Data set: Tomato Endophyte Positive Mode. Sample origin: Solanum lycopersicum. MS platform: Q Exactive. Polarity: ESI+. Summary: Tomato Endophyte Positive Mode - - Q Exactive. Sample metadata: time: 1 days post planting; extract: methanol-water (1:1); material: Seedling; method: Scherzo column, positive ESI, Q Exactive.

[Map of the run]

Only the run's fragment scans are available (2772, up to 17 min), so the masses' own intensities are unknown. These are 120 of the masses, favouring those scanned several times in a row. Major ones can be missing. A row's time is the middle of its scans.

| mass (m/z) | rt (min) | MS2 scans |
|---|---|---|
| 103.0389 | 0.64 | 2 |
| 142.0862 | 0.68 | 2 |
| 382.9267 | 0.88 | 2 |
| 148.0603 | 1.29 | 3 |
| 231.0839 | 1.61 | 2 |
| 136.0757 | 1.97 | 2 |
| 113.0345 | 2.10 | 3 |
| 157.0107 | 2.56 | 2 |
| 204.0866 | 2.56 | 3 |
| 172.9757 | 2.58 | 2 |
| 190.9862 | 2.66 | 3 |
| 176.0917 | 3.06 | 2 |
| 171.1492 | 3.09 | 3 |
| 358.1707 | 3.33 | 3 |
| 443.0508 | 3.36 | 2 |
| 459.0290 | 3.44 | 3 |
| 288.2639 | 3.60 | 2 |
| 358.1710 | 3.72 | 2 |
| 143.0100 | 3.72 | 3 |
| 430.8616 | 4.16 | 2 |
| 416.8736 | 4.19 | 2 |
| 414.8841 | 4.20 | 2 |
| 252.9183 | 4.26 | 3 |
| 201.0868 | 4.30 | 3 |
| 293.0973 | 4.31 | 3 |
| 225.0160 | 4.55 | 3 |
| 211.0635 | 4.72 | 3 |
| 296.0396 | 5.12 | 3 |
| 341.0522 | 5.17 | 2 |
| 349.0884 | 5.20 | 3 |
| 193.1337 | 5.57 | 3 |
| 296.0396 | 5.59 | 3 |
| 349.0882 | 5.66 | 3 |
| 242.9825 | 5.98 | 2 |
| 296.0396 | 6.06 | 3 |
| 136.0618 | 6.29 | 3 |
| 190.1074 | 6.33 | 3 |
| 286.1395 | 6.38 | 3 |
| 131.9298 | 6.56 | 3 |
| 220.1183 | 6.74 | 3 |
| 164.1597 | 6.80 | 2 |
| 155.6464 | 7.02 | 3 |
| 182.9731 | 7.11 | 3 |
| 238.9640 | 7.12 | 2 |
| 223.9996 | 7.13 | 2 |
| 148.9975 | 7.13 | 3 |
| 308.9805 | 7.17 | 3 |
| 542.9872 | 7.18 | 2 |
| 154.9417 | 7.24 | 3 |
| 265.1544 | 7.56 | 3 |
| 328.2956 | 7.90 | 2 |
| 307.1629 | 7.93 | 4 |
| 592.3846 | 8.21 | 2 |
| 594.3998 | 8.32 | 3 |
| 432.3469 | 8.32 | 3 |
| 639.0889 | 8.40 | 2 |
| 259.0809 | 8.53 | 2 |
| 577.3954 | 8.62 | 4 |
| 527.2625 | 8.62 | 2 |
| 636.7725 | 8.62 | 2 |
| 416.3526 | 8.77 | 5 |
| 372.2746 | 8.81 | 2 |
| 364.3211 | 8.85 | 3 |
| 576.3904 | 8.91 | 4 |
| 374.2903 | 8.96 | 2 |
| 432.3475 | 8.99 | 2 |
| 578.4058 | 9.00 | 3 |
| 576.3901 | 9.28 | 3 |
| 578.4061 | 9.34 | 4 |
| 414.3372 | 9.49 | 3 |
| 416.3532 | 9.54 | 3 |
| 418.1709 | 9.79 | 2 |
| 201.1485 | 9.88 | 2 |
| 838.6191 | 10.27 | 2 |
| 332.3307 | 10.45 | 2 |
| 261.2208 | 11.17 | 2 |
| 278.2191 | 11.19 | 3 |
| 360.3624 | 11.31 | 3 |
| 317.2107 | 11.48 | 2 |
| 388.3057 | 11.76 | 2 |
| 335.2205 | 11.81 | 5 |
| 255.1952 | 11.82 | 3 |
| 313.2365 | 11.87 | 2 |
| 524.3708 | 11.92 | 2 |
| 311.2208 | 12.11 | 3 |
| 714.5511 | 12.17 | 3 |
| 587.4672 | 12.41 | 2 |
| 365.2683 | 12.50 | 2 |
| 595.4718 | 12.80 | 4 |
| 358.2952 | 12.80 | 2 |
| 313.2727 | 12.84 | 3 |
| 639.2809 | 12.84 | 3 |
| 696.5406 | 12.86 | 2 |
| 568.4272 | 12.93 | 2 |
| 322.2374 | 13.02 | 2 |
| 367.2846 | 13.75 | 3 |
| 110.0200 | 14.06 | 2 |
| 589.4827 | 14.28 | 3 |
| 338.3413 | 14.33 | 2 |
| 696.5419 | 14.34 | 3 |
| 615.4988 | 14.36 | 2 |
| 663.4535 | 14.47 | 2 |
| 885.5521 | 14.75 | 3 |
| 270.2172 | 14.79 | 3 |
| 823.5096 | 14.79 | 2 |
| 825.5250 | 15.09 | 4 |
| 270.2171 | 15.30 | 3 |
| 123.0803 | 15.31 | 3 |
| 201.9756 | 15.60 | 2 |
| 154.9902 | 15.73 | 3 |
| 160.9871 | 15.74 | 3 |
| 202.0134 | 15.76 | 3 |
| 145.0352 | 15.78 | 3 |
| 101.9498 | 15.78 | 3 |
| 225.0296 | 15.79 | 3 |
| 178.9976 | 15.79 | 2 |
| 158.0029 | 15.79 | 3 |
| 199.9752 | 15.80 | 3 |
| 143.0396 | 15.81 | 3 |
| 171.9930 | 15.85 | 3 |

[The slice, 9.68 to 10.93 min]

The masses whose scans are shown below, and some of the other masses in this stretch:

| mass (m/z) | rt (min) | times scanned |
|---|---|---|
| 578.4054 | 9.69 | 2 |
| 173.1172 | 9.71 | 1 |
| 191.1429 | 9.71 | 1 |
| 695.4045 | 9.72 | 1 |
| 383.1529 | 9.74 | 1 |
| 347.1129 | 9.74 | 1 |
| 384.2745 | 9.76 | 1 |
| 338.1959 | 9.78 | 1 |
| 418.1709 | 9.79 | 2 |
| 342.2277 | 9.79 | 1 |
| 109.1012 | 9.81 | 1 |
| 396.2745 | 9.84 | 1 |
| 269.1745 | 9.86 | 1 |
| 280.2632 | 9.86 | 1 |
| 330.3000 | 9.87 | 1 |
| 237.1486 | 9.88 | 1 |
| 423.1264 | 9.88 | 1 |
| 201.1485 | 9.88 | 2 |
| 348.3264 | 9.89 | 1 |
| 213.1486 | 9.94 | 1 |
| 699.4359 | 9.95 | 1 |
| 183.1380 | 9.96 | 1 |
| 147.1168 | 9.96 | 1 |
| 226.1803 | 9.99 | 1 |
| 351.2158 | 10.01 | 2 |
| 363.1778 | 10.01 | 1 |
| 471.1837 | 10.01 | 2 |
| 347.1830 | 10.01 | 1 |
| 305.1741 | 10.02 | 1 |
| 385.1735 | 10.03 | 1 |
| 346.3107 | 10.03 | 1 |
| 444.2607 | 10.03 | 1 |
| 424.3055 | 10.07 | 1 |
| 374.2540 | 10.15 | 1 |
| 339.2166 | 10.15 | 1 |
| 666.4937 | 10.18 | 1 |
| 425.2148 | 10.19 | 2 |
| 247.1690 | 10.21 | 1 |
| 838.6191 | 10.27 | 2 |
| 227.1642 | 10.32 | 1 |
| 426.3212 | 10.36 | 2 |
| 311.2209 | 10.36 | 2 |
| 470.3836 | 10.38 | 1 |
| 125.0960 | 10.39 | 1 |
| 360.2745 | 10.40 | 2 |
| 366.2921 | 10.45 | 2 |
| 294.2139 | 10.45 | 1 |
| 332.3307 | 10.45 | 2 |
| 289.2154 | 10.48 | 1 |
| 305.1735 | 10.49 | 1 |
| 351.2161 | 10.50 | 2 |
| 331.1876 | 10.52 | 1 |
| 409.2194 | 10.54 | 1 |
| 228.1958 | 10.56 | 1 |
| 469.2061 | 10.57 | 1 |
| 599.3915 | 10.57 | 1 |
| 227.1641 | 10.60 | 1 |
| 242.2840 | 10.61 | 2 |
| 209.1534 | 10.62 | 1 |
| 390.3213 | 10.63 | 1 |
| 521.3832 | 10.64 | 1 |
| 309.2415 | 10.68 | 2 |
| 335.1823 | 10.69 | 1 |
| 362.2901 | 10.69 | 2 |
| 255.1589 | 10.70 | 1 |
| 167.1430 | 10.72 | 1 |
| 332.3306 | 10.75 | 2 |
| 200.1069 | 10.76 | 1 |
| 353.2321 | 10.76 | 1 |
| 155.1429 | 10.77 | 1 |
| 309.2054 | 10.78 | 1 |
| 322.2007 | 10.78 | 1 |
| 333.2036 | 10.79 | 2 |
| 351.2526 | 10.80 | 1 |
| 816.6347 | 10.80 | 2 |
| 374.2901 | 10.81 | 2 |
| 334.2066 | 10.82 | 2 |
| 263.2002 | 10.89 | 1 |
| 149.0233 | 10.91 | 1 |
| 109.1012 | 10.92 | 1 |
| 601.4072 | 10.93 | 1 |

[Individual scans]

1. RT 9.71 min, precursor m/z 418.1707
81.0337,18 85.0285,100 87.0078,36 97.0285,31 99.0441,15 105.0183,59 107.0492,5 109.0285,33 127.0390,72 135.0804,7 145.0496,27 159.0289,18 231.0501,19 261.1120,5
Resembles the [M+NH4]+ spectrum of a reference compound (Cc1cc(OC2OC(COC(=O)CC(=O)O)C(O)C(O)C2O)c(C(C)C)cc1O, m/z 432.1864); the precursor differs by -CH2. Formula C18H24O10, [M+NH4]+. Most simply one CH2 fewer (demethylated form or lower homolog), position undetermined. Treat the relationship as a lead only.
Peaks: 231.0501 = C9H11O7+; 159.0289 = C6H7O5+; 145.0496 = C6H9O4+; 135.0804 = C9H11O+; 127.0390 = C6H7O3+; 109.0285 = C6H5O2+; 105.0183 = C3H5O4+; 99.0441 = C5H7O2+; 97.0285 = C5H5O2+; 87.0078 = C3H3O3+; 85.0285 = C4H5O2+; 81.0337 = C5H5O+

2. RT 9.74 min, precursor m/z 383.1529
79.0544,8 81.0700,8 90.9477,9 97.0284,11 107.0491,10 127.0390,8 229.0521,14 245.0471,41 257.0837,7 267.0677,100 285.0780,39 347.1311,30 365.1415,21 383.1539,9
Probably not a sample metabolite as such: iron adduct ion, FeC18H31O5+. A better scan would help confirm this. (p = 0.59)

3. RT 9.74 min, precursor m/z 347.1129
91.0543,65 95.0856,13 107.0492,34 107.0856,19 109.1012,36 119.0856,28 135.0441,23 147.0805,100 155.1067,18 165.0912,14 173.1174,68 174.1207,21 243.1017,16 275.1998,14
Tentative composition C18H19O7+. (p = 0.54).
Peaks: 243.1017 = C15H15O3+; 165.0912 = C10H13O2+; 147.0805 = C10H11O+; 135.0441 = C8H7O2+; 119.0856 = C9H11+; 109.1012 = C8H13+; 107.0856 = C8H11+; 107.0492 = C7H7O+; 95.0856 = C7H11+; 91.0543 = C7H7+

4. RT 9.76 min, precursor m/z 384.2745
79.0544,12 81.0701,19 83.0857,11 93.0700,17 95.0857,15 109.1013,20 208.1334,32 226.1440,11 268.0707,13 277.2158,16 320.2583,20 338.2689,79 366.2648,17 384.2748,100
The ion is C21H38NO5+. (p = 0.99).
Peaks: 384.2748 = C21H38NO5+ precursor; 366.2648 = C21H36NO4+ (loss of H2O); 338.2689 = C20H36NO3+ (loss of CH2O2); 320.2583 = C20H34NO2+ (loss of CH2O2 + H2O); 277.2158 = C18H29O2+; 226.1440 = C12H20NO3+; 208.1334 = C12H18NO2+; 109.1013 = C8H13+; 95.0857 = C7H11+; 93.0700 = C7H9+; 83.0857 = C6H11+; 81.0701 = C6H9+; 79.0544 = C6H7+

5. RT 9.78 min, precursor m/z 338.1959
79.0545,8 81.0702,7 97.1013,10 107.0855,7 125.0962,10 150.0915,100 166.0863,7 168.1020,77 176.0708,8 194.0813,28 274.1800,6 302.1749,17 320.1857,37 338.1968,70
The ion is C18H28NO5+. (p = 1.00).
Peaks: 338.1968 = C18H28NO5+ precursor; 320.1857 = C18H26NO4+ (loss of H2O); 302.1749 = C18H24NO3+ (loss of 2 H2O); 274.1800 = C17H24NO2+ (loss of CH2O2 + H2O); 194.0813 = C10H12NO3+; 176.0708 = C10H10NO2+; 168.1020 = C9H14NO2+; 166.0863 = C9H12NO2+; 150.0915 = C9H12NO+; 125.0962 = C8H13O+; 107.0855 = C8H11+; 97.1013 = C7H13+; 81.0702 = C6H9+; 79.0545 = C6H7+

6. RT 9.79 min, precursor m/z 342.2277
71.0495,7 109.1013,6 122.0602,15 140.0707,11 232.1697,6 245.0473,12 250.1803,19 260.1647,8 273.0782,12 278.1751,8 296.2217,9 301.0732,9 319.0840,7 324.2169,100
The ion is C18H32NO5+. (p = 0.99).
Peaks: 324.2169 = C18H30NO4+ (loss of H2O); 296.2217 = C17H30NO3+ (loss of CH2O2); 278.1751 = C16H24NO3+; 260.1647 = C16H22NO2+; 250.1803 = C15H24NO2+ (loss of C3H8O3); 232.1697 = C15H22NO+; 140.0707 = C7H10NO2+; 122.0602 = C7H8NO+; 109.1013 = C8H13+; 71.0495 = C4H7O+

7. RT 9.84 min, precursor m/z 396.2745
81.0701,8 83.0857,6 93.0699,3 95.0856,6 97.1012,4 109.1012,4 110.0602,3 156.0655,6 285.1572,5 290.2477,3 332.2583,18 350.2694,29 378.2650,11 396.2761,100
The ion is C22H38NO5+. (p = 0.99).
Peaks: 396.2761 = C22H38NO5+ precursor; 378.2650 = C22H36NO4+ (loss of H2O); 350.2694 = C21H36NO3+ (loss of CH2O2); 332.2583 = C21H34NO2+ (loss of CH2O2 + H2O); 290.2477 = C19H32NO+; 285.1572 = C14H23NO5+•; 156.0655 = C7H10NO3+; 110.0602 = C6H8NO+; 109.1012 = C8H13+; 97.1012 = C7H13+; 95.0856 = C7H11+; 93.0699 = C7H9+; 83.0857 = C6H11+; 81.0701 = C6H9+

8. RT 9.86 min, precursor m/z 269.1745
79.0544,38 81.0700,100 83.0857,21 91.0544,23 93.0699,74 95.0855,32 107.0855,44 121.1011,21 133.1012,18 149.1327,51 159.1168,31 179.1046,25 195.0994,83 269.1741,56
The ion is C15H25O4+. (p = 1.00).
Peaks: 269.1741 = C15H25O4+ precursor; 159.1168 = C12H15+; 149.1327 = C11H17+; 133.1012 = C10H13+; 121.1011 = C9H13+; 107.0855 = C8H11+; 95.0855 = C7H11+; 93.0699 = C7H9+; 91.0544 = C7H7+; 83.0857 = C6H11+; 81.0700 = C6H9+; 79.0544 = C6H7+

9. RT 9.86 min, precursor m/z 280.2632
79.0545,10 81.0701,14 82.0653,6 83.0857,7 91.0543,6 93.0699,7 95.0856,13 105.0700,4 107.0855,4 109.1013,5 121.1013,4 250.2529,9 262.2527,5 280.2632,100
The ion is C18H34NO+. (p = 0.98).
Peaks: 280.2632 = C18H34NO+ precursor; 262.2527 = C18H32N+ (loss of H2O); 250.2529 = C17H32N+ (loss of CH2O); 121.1013 = C9H13+; 109.1013 = C8H13+; 107.0855 = C8H11+; 105.0700 = C8H9+; 95.0856 = C7H11+; 93.0699 = C7H9+; 91.0543 = C7H7+; 83.0857 = C6H11+; 82.0653 = C5H8N+; 81.0701 = C6H9+; 79.0545 = C6H7+

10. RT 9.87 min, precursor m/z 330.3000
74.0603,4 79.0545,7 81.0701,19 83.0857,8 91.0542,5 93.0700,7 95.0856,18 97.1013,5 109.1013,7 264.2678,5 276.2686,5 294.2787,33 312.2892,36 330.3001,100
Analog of SPB 17:1;O2; mass difference +44.0262, +C2H4O. Ion C19H40NO3+, neutral C19H39NO3. The scaffold is a hypothesis.
Peaks: 330.3001 = C19H40NO3+ precursor; 312.2892 = C19H38NO2+ (loss of H2O); 294.2787 = C19H36NO+ (loss of 2 H2O); 109.1013 = C8H13+; 97.1013 = C7H13+; 95.0856 = C7H11+; 93.0700 = C7H9+; 91.0542 = C7H7+; 83.0857 = C6H11+; 81.0701 = C6H9+; 79.0545 = C6H7+; 74.0603 = C3H8NO+

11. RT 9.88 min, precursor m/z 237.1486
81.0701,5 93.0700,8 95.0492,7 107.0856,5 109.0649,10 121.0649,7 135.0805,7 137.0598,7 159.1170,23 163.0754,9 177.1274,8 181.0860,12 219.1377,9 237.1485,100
Level 3: related to the [M+H-H2O]+ ion of 5-(6-Methyl-6-hydroxyheptyl)furan-2(5H)-one, CC(C)(O)CCCCCC1C=CC(=O)O1, with +C2H2O (+42.0106 Da). Ion formula C14H21O3+. The scaffold is a hypothesis.
Peaks: 237.1485 = C14H21O3+ precursor; 219.1377 = C14H19O2+ (loss of H2O); 181.0860 = C10H13O3+ (loss of C4H8); 177.1274 = C12H17O+ (loss of C2H4O2); 163.0754 = C10H11O2+ (loss of C4H10O); 159.1170 = C12H15+ (loss of C2H6O3); 137.0598 = C8H9O2+; 135.0805 = C9H11O+; 121.0649 = C8H9O+; 109.0649 = C7H9O+; 107.0856 = C8H11+; 95.0492 = C6H7O+; 93.0700 = C7H9+; 81.0701 = C6H9+

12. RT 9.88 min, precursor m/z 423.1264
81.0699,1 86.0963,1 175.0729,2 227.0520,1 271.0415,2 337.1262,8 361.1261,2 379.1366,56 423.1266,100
Likely formula C18H24O10 ([M+Na]+, ion C18H24NaO10+). (p = 0.95).
Peaks: 423.1266 = C18H24NaO10+ precursor; 379.1366 = C17H24NaO8+ (loss of CO2); 337.1262 = C15H22NaO7+ (loss of C3H2O3)

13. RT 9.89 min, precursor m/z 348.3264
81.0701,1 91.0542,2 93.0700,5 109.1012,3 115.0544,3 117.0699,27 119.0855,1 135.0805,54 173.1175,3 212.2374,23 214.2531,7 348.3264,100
The ion is C23H42NO+. (p = 1.00).
Structure candidates for C23H42NO [M]+, most likely first: 0.15 dodecyl-[[2-(1-hydroxyethyl)phenyl]methyl]-dimethylazanium, CCCCCCCCCCCC[N+](C)(C)Cc1ccccc1C(C)O; 0.05 CCCCCCCCCCCC[N+](C)(C)C(C)C(O)c1ccccc1; 0.80 other
Peaks: 348.3264 = C23H42NO+ precursor; 214.2531 = C14H32N+; 212.2374 = C14H30N+; 135.0805 = C9H11O+; 117.0699 = C9H9+; 115.0544 = C9H7+; 109.1012 = C8H13+; 93.0700 = C7H9+; 91.0542 = C7H7+

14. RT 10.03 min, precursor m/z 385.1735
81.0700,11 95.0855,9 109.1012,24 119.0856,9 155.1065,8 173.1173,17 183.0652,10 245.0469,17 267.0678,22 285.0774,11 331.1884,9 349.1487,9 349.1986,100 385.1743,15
Small ions: 173.1173 C9H17O3+, 155.1065 C9H15O2+, 119.0856 C9H11+, 109.1012 C8H13+, 95.0855 C7H11+, 81.0700 C6H9+.

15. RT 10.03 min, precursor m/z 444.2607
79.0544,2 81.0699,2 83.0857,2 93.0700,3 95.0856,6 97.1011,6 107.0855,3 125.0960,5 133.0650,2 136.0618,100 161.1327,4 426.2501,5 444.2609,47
Small ions: 136.0618 C5H6N5+, 97.1011 C7H13+, 95.0856 C7H11+. Commonly read as 136.0618 (protonated adenine), though other structures fit. Candidate ion formulas, none certain: C23H34N5O4+, score 0.42.

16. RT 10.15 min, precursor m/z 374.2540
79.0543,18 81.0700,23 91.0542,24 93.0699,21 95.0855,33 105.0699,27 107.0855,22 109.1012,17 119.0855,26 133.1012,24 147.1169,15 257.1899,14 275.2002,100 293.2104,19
Tentative composition C19H36NO6+. This ion alone may not settle the call. (p = 0.79).
Peaks: 293.2104 = C18H29O3+; 275.2002 = C18H27O2+; 257.1899 = C18H25O+; 147.1169 = C11H15+; 133.1012 = C10H13+; 119.0855 = C9H11+; 109.1012 = C8H13+; 107.0855 = C8H11+; 105.0699 = C8H9+; 95.0855 = C7H11+; 93.0699 = C7H9+; 91.0542 = C7H7+; 81.0700 = C6H9+; 79.0543 = C6H7+

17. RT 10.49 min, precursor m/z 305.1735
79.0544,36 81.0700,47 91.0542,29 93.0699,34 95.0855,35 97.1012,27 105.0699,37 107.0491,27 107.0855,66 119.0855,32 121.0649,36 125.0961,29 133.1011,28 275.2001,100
Tentative composition C18H25O4+. (p = 0.61).
Peaks: 133.1011 = C10H13+; 125.0961 = C8H13O+; 121.0649 = C8H9O+; 119.0855 = C9H11+; 107.0855 = C8H11+; 107.0491 = C7H7O+; 105.0699 = C8H9+; 97.1012 = C7H13+; 95.0855 = C7H11+; 93.0699 = C7H9+; 91.0542 = C7H7+; 81.0700 = C6H9+; 79.0544 = C6H7+

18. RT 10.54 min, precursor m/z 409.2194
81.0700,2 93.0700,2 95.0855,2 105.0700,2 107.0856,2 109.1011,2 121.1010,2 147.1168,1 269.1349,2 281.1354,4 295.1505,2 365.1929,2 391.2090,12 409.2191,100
Tentative composition C20H34NaO7+. (p = 0.81).
Peaks: 409.2191 = C20H34NaO7+ precursor; 391.2090 = C20H32NaO6+ (loss of H2O); 365.1929 = C18H30NaO6+ (loss of C2H4O); 295.1505 = C14H24NaO5+; 281.1354 = C13H22NaO5+; 269.1349 = C12H22NaO5+; 147.1168 = C11H15+; 121.1010 = C9H13+; 109.1011 = C8H13+; 107.0856 = C8H11+; 105.0700 = C8H9+; 95.0855 = C7H11+; 93.0700 = C7H9+; 81.0700 = C6H9+

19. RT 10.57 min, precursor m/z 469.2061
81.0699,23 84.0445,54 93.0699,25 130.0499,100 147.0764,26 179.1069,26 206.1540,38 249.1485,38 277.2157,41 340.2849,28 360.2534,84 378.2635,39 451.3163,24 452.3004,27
The ion is C23H33O10+. A better scan would help confirm this.

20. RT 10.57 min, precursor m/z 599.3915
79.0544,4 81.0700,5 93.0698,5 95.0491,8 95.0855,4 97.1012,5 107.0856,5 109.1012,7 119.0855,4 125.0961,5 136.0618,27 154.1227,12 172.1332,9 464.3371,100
Small ions: 172.1332 C9H18NO2+, 154.1227 C9H16NO+, 136.0618 C5H6N5+, 109.1012 C8H13+, 95.0491 C6H7O+, 81.0700 C6H9+. Commonly read as 136.0618 (protonated adenine), though other structures fit.

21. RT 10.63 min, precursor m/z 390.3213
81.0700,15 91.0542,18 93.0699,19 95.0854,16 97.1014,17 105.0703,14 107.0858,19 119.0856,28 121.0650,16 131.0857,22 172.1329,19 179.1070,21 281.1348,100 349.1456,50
Small ions: 131.0857 C10H11+, 121.0650 C8H9O+, 119.0856 C9H11+, 107.0858 C8H11+, 105.0703 C8H9+, 97.1014 C7H13+, 95.0854 C7H11+, 93.0699 C7H9+, 91.0542 C7H7+, 81.0700 C6H9+. Commonly read as 91.0542 (benzyl or tropylium), though other structures fit.

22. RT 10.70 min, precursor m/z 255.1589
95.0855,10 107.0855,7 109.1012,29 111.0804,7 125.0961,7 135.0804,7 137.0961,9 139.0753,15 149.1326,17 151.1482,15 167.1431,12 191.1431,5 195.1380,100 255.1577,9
The ion is C14H23O4+. (p = 0.99).
Peaks: 255.1577 = C14H23O4+ precursor; 195.1380 = C12H19O2+ (loss of C2H4O2); 191.1431 = C13H19O+ (loss of CH2O2 + H2O); 167.1431 = C11H19O+ (loss of C3H4O3); 151.1482 = C11H19+; 149.1326 = C11H17+; 139.0753 = C8H11O2+; 137.0961 = C9H13O+; 135.0804 = C9H11O+; 125.0961 = C8H13O+; 111.0804 = C7H11O+; 109.1012 = C8H13+; 107.0855 = C8H11+; 95.0855 = C7H11+

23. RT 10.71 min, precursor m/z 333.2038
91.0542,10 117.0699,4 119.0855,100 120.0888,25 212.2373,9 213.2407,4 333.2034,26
Likely formula C18H30O4 ([M+Na]+, ion C18H30NaO4+). (p = 0.90).
Peaks: 333.2034 = C18H30NaO4+ precursor; 119.0855 = C9H11+; 91.0542 = C7H7+

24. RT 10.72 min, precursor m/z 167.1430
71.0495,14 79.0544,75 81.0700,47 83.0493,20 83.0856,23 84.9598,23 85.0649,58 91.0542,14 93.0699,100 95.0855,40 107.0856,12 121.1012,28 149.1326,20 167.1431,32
The ion is C11H19O+. (p = 1.00).
Peaks: 167.1431 = C11H19O+ precursor; 149.1326 = C11H17+ (loss of H2O); 121.1012 = C9H13+ (loss of C2H6O); 107.0856 = C8H11+ (loss of C3H8O); 95.0855 = C7H11+ (loss of C4H8O); 93.0699 = C7H9+ (loss of C4H10O); 91.0542 = C7H7+; 85.0649 = C5H9O+ (loss of C6H10); 83.0856 = C6H11+ (loss of C5H8O); 83.0493 = C5H7O+ (loss of C6H12); 81.0700 = C6H9+ (loss of C5H10O); 79.0544 = C6H7+ (loss of C5H12O); 71.0495 = C4H7O+ (loss of C7H12)

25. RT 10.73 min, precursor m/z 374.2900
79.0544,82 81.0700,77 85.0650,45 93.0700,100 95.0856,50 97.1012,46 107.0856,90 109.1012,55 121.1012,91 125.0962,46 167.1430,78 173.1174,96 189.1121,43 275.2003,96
Likely formula C20H36O5 ([M+NH4]+, ion C20H40NO5+). (p = 0.91).
Peaks: 275.2003 = C18H27O2+; 189.1121 = C9H17O4+; 173.1174 = C9H17O3+; 167.1430 = C11H19O+; 125.0962 = C8H13O+; 121.1012 = C9H13+; 109.1012 = C8H13+; 107.0856 = C8H11+; 97.1012 = C7H13+; 95.0856 = C7H11+; 93.0700 = C7H9+; 85.0650 = C5H9O+; 81.0700 = C6H9+; 79.0544 = C6H7+

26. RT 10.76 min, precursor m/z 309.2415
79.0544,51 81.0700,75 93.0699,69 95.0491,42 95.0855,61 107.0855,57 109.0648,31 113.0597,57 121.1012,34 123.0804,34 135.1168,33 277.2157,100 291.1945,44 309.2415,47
Probably FA 18:3;O methyl ester, C19H32O3, as [M+H]+. (p = 0.72).
Peaks: 309.2415 = C19H33O3+ precursor; 277.2157 = C18H29O2+ (loss of CH4O); 135.1168 = C10H15+; 123.0804 = C8H11O+; 121.1012 = C9H13+; 113.0597 = C6H9O2+; 109.0648 = C7H9O+; 107.0855 = C8H11+; 95.0855 = C7H11+; 95.0491 = C6H7O+; 93.0699 = C7H9+; 81.0700 = C6H9+; 79.0544 = C6H7+

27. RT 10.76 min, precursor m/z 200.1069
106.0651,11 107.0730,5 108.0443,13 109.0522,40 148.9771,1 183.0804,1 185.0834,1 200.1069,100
Likely formula C13H13NO ([M+H]+, ion C13H14NO+). (p = 1.00).
Peaks: 200.1069 = C13H14NO+ precursor; 109.0522 = C6H7NO+•; 108.0443 = C6H6NO+ (loss of C7H8); 107.0730 = C7H9N+•; 106.0651 = C7H8N+ (loss of C6H6O)

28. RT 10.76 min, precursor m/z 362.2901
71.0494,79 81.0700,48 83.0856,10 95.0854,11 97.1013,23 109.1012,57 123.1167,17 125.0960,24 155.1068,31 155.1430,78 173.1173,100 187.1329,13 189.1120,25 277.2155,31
Tentatively the lipid FA 19:1;O3 (C19H36O5, [M+NH4]+). (p = 0.64).
Peaks: 277.2155 = C18H29O2+; 189.1120 = C9H17O4+; 187.1329 = C10H19O3+; 173.1173 = C9H17O3+; 155.1430 = C10H19O+; 155.1068 = C9H15O2+; 125.0960 = C8H13O+; 123.1167 = C9H15+; 109.1012 = C8H13+; 97.1013 = C7H13+; 95.0854 = C7H11+; 83.0856 = C6H11+; 81.0700 = C6H9+; 71.0494 = C4H7O+

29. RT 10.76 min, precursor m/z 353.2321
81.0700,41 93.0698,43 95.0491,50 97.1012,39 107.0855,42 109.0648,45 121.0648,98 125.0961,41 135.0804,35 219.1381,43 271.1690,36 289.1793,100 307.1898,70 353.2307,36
The ion is C20H33O5+. (p = 1.00).
Peaks: 353.2307 = C20H33O5+ precursor; 307.1898 = C18H27O4+ (loss of C2H6O); 289.1793 = C18H25O3+; 271.1690 = C18H23O2+; 219.1381 = C14H19O2+; 135.0804 = C9H11O+; 125.0961 = C8H13O+; 121.0648 = C8H9O+; 109.0648 = C7H9O+; 107.0855 = C8H11+; 97.1012 = C7H13+; 95.0491 = C6H7O+; 93.0698 = C7H9+; 81.0700 = C6H9+

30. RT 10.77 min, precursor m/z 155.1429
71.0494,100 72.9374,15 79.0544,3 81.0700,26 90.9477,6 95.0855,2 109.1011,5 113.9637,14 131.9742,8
Likely formula C10H18O ([M+H]+, ion C10H19O+). (p = 0.99).
Structure candidates for C10H18O [M+H]+, most likely first: 0.36 dec-3-en-2-one, CCCCCCC=CC(C)=O; 0.08 dec-2-enal, CCCCCCCC=CC=O; 0.08 Linalool, C=CC(C)(O)CCC=C(C)C; 0.48 other
Peaks: 109.1011 = C8H13+ (loss of C2H6O); 81.0700 = C6H9+ (loss of C4H10O); 71.0494 = C4H7O+ (loss of C6H12)

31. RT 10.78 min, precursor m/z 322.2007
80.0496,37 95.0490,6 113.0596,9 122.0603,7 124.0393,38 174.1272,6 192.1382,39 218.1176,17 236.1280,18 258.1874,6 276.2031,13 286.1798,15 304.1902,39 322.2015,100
The ion is C18H28NO4+. (p = 0.95).
Peaks: 322.2015 = C18H28NO4+ precursor; 304.1902 = C18H26NO3+ (loss of H2O); 286.1798 = C18H24NO2+ (loss of 2 H2O); 236.1280 = C13H18NO3+ (loss of C5H10O); 218.1176 = C13H16NO2+; 192.1382 = C12H18NO+; 174.1272 = C12H16N+; 124.0393 = C6H6NO2+; 122.0603 = C7H8NO+; 113.0596 = C6H9O2+; 95.0490 = C6H7O+; 80.0496 = C5H6N+

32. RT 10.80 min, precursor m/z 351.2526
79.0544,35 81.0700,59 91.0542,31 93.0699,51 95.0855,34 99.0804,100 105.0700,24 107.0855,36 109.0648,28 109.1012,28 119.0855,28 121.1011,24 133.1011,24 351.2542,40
Likely formula C21H34O4 ([M+H]+, ion C21H35O4+). (p = 0.82).
Peaks: 351.2542 = C21H35O4+ precursor; 133.1011 = C10H13+; 121.1011 = C9H13+; 119.0855 = C9H11+; 109.1012 = C8H13+; 109.0648 = C7H9O+; 107.0855 = C8H11+; 105.0700 = C8H9+; 99.0804 = C6H11O+; 95.0855 = C7H11+; 93.0699 = C7H9+; 91.0542 = C7H7+; 81.0700 = C6H9+; 79.0544 = C6H7+

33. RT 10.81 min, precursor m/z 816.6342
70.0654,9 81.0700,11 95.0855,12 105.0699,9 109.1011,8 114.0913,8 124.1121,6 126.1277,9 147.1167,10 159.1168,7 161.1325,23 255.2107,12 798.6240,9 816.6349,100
Tentative composition C49H86NO8+. (p = 0.69).
Peaks: 816.6349 = C49H86NO8+ precursor; 798.6240 = C49H84NO7+ (loss of H2O); 255.2107 = C19H27+; 161.1325 = C12H17+; 159.1168 = C12H15+; 147.1167 = C11H15+; 126.1277 = C8H16N+; 124.1121 = C8H14N+; 114.0913 = C6H12NO+; 109.1011 = C8H13+; 105.0699 = C8H9+; 95.0855 = C7H11+; 81.0700 = C6H9+; 70.0654 = C4H8N+

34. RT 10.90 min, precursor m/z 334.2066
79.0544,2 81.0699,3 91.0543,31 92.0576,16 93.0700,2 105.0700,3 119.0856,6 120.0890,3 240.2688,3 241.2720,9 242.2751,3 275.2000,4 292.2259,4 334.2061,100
Likely formula C18H30O4 ([M+Na]+, ion C18H30NaO4+). What was isolated is the M+1 isotope of that ion. (p = 0.91)

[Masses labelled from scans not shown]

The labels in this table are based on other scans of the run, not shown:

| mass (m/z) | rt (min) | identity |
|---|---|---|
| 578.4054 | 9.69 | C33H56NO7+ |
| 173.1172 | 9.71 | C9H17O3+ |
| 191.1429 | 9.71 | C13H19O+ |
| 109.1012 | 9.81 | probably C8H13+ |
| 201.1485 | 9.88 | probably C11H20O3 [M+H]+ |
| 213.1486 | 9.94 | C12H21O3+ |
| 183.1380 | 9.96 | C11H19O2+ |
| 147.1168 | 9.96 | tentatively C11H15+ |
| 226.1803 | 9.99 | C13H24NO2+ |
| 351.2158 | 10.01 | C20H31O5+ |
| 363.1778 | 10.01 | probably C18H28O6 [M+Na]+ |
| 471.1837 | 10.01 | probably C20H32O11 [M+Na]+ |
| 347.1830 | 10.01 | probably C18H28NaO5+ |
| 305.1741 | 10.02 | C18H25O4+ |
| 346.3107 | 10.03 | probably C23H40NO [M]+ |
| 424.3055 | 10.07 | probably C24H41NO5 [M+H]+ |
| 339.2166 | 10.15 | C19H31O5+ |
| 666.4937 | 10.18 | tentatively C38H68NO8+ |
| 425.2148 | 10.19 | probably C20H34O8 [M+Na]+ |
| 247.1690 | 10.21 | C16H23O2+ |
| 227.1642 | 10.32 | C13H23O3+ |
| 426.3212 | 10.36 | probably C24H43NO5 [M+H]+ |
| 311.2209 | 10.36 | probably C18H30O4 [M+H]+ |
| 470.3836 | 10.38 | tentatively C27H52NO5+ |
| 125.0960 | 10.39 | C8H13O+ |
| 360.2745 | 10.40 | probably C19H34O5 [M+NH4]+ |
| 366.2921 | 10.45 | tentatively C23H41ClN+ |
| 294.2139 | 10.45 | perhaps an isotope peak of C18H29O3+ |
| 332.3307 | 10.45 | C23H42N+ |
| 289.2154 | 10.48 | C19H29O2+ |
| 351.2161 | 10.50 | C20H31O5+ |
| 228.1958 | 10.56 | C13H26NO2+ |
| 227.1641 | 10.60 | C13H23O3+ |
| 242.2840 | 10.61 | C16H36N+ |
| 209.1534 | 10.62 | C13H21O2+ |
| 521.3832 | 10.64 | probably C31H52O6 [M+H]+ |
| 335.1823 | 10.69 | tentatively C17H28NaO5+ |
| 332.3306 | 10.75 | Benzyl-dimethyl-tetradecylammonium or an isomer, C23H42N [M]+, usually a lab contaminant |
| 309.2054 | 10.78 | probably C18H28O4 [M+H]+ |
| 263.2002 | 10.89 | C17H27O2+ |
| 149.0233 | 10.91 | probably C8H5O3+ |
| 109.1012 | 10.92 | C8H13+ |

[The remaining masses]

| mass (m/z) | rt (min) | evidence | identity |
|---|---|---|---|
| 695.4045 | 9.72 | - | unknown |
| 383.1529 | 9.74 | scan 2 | probably an iron adduct ion |
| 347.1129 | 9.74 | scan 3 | tentatively C18H19O7+ |
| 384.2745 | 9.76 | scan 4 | C21H38NO5+ |
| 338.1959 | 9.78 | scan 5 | C18H28NO5+ |
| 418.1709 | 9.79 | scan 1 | probably C18H24O10 [M+NH4]+ |
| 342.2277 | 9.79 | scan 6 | C18H32NO5+ |
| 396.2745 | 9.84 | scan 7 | C22H38NO5+ |
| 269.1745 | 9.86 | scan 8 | C15H25O4+ |
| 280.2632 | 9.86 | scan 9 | C18H34NO+ |
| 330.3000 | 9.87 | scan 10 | C19H40NO3+ |
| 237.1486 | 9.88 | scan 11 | C14H21O3+ |
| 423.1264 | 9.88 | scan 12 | probably C18H24O10 [M+Na]+ |
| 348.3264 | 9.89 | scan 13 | C23H42NO+ |
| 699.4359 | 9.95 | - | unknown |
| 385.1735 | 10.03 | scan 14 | unknown |
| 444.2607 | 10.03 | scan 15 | unknown |
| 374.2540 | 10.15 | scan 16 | tentatively C19H36NO6+ |
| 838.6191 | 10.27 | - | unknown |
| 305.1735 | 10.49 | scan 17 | tentatively C18H25O4+ |
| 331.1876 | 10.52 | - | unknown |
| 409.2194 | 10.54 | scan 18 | tentatively C20H34NaO7+ |
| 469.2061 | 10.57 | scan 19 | probably C23H33O10+ |
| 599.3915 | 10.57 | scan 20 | unknown |
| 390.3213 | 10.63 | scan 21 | unknown |
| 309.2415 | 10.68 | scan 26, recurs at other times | likely FA 18:3;O methyl ester, C19H32O3 [M+H]+ (perhaps background, or a peak's tail) |
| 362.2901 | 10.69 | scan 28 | tentatively FA 19:1;O3, C19H36O5 [M+NH4]+ |
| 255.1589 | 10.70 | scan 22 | C14H23O4+ |
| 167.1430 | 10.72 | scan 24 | C11H19O+ |
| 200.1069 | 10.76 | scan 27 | probably C13H13NO [M+H]+ |
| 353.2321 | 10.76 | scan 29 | C20H33O5+ |
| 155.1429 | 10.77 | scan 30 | probably C10H18O [M+H]+ |
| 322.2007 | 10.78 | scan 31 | C18H28NO4+ |
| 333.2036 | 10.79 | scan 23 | probably C18H30O4 [M+Na]+ |
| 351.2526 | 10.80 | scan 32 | probably C21H34O4 [M+H]+ |
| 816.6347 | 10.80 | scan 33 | tentatively C49H86NO8+ |
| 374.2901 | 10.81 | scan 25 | probably C20H36O5 [M+NH4]+ |
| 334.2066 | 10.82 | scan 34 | perhaps an isotope peak of C18H30NaO4+ |
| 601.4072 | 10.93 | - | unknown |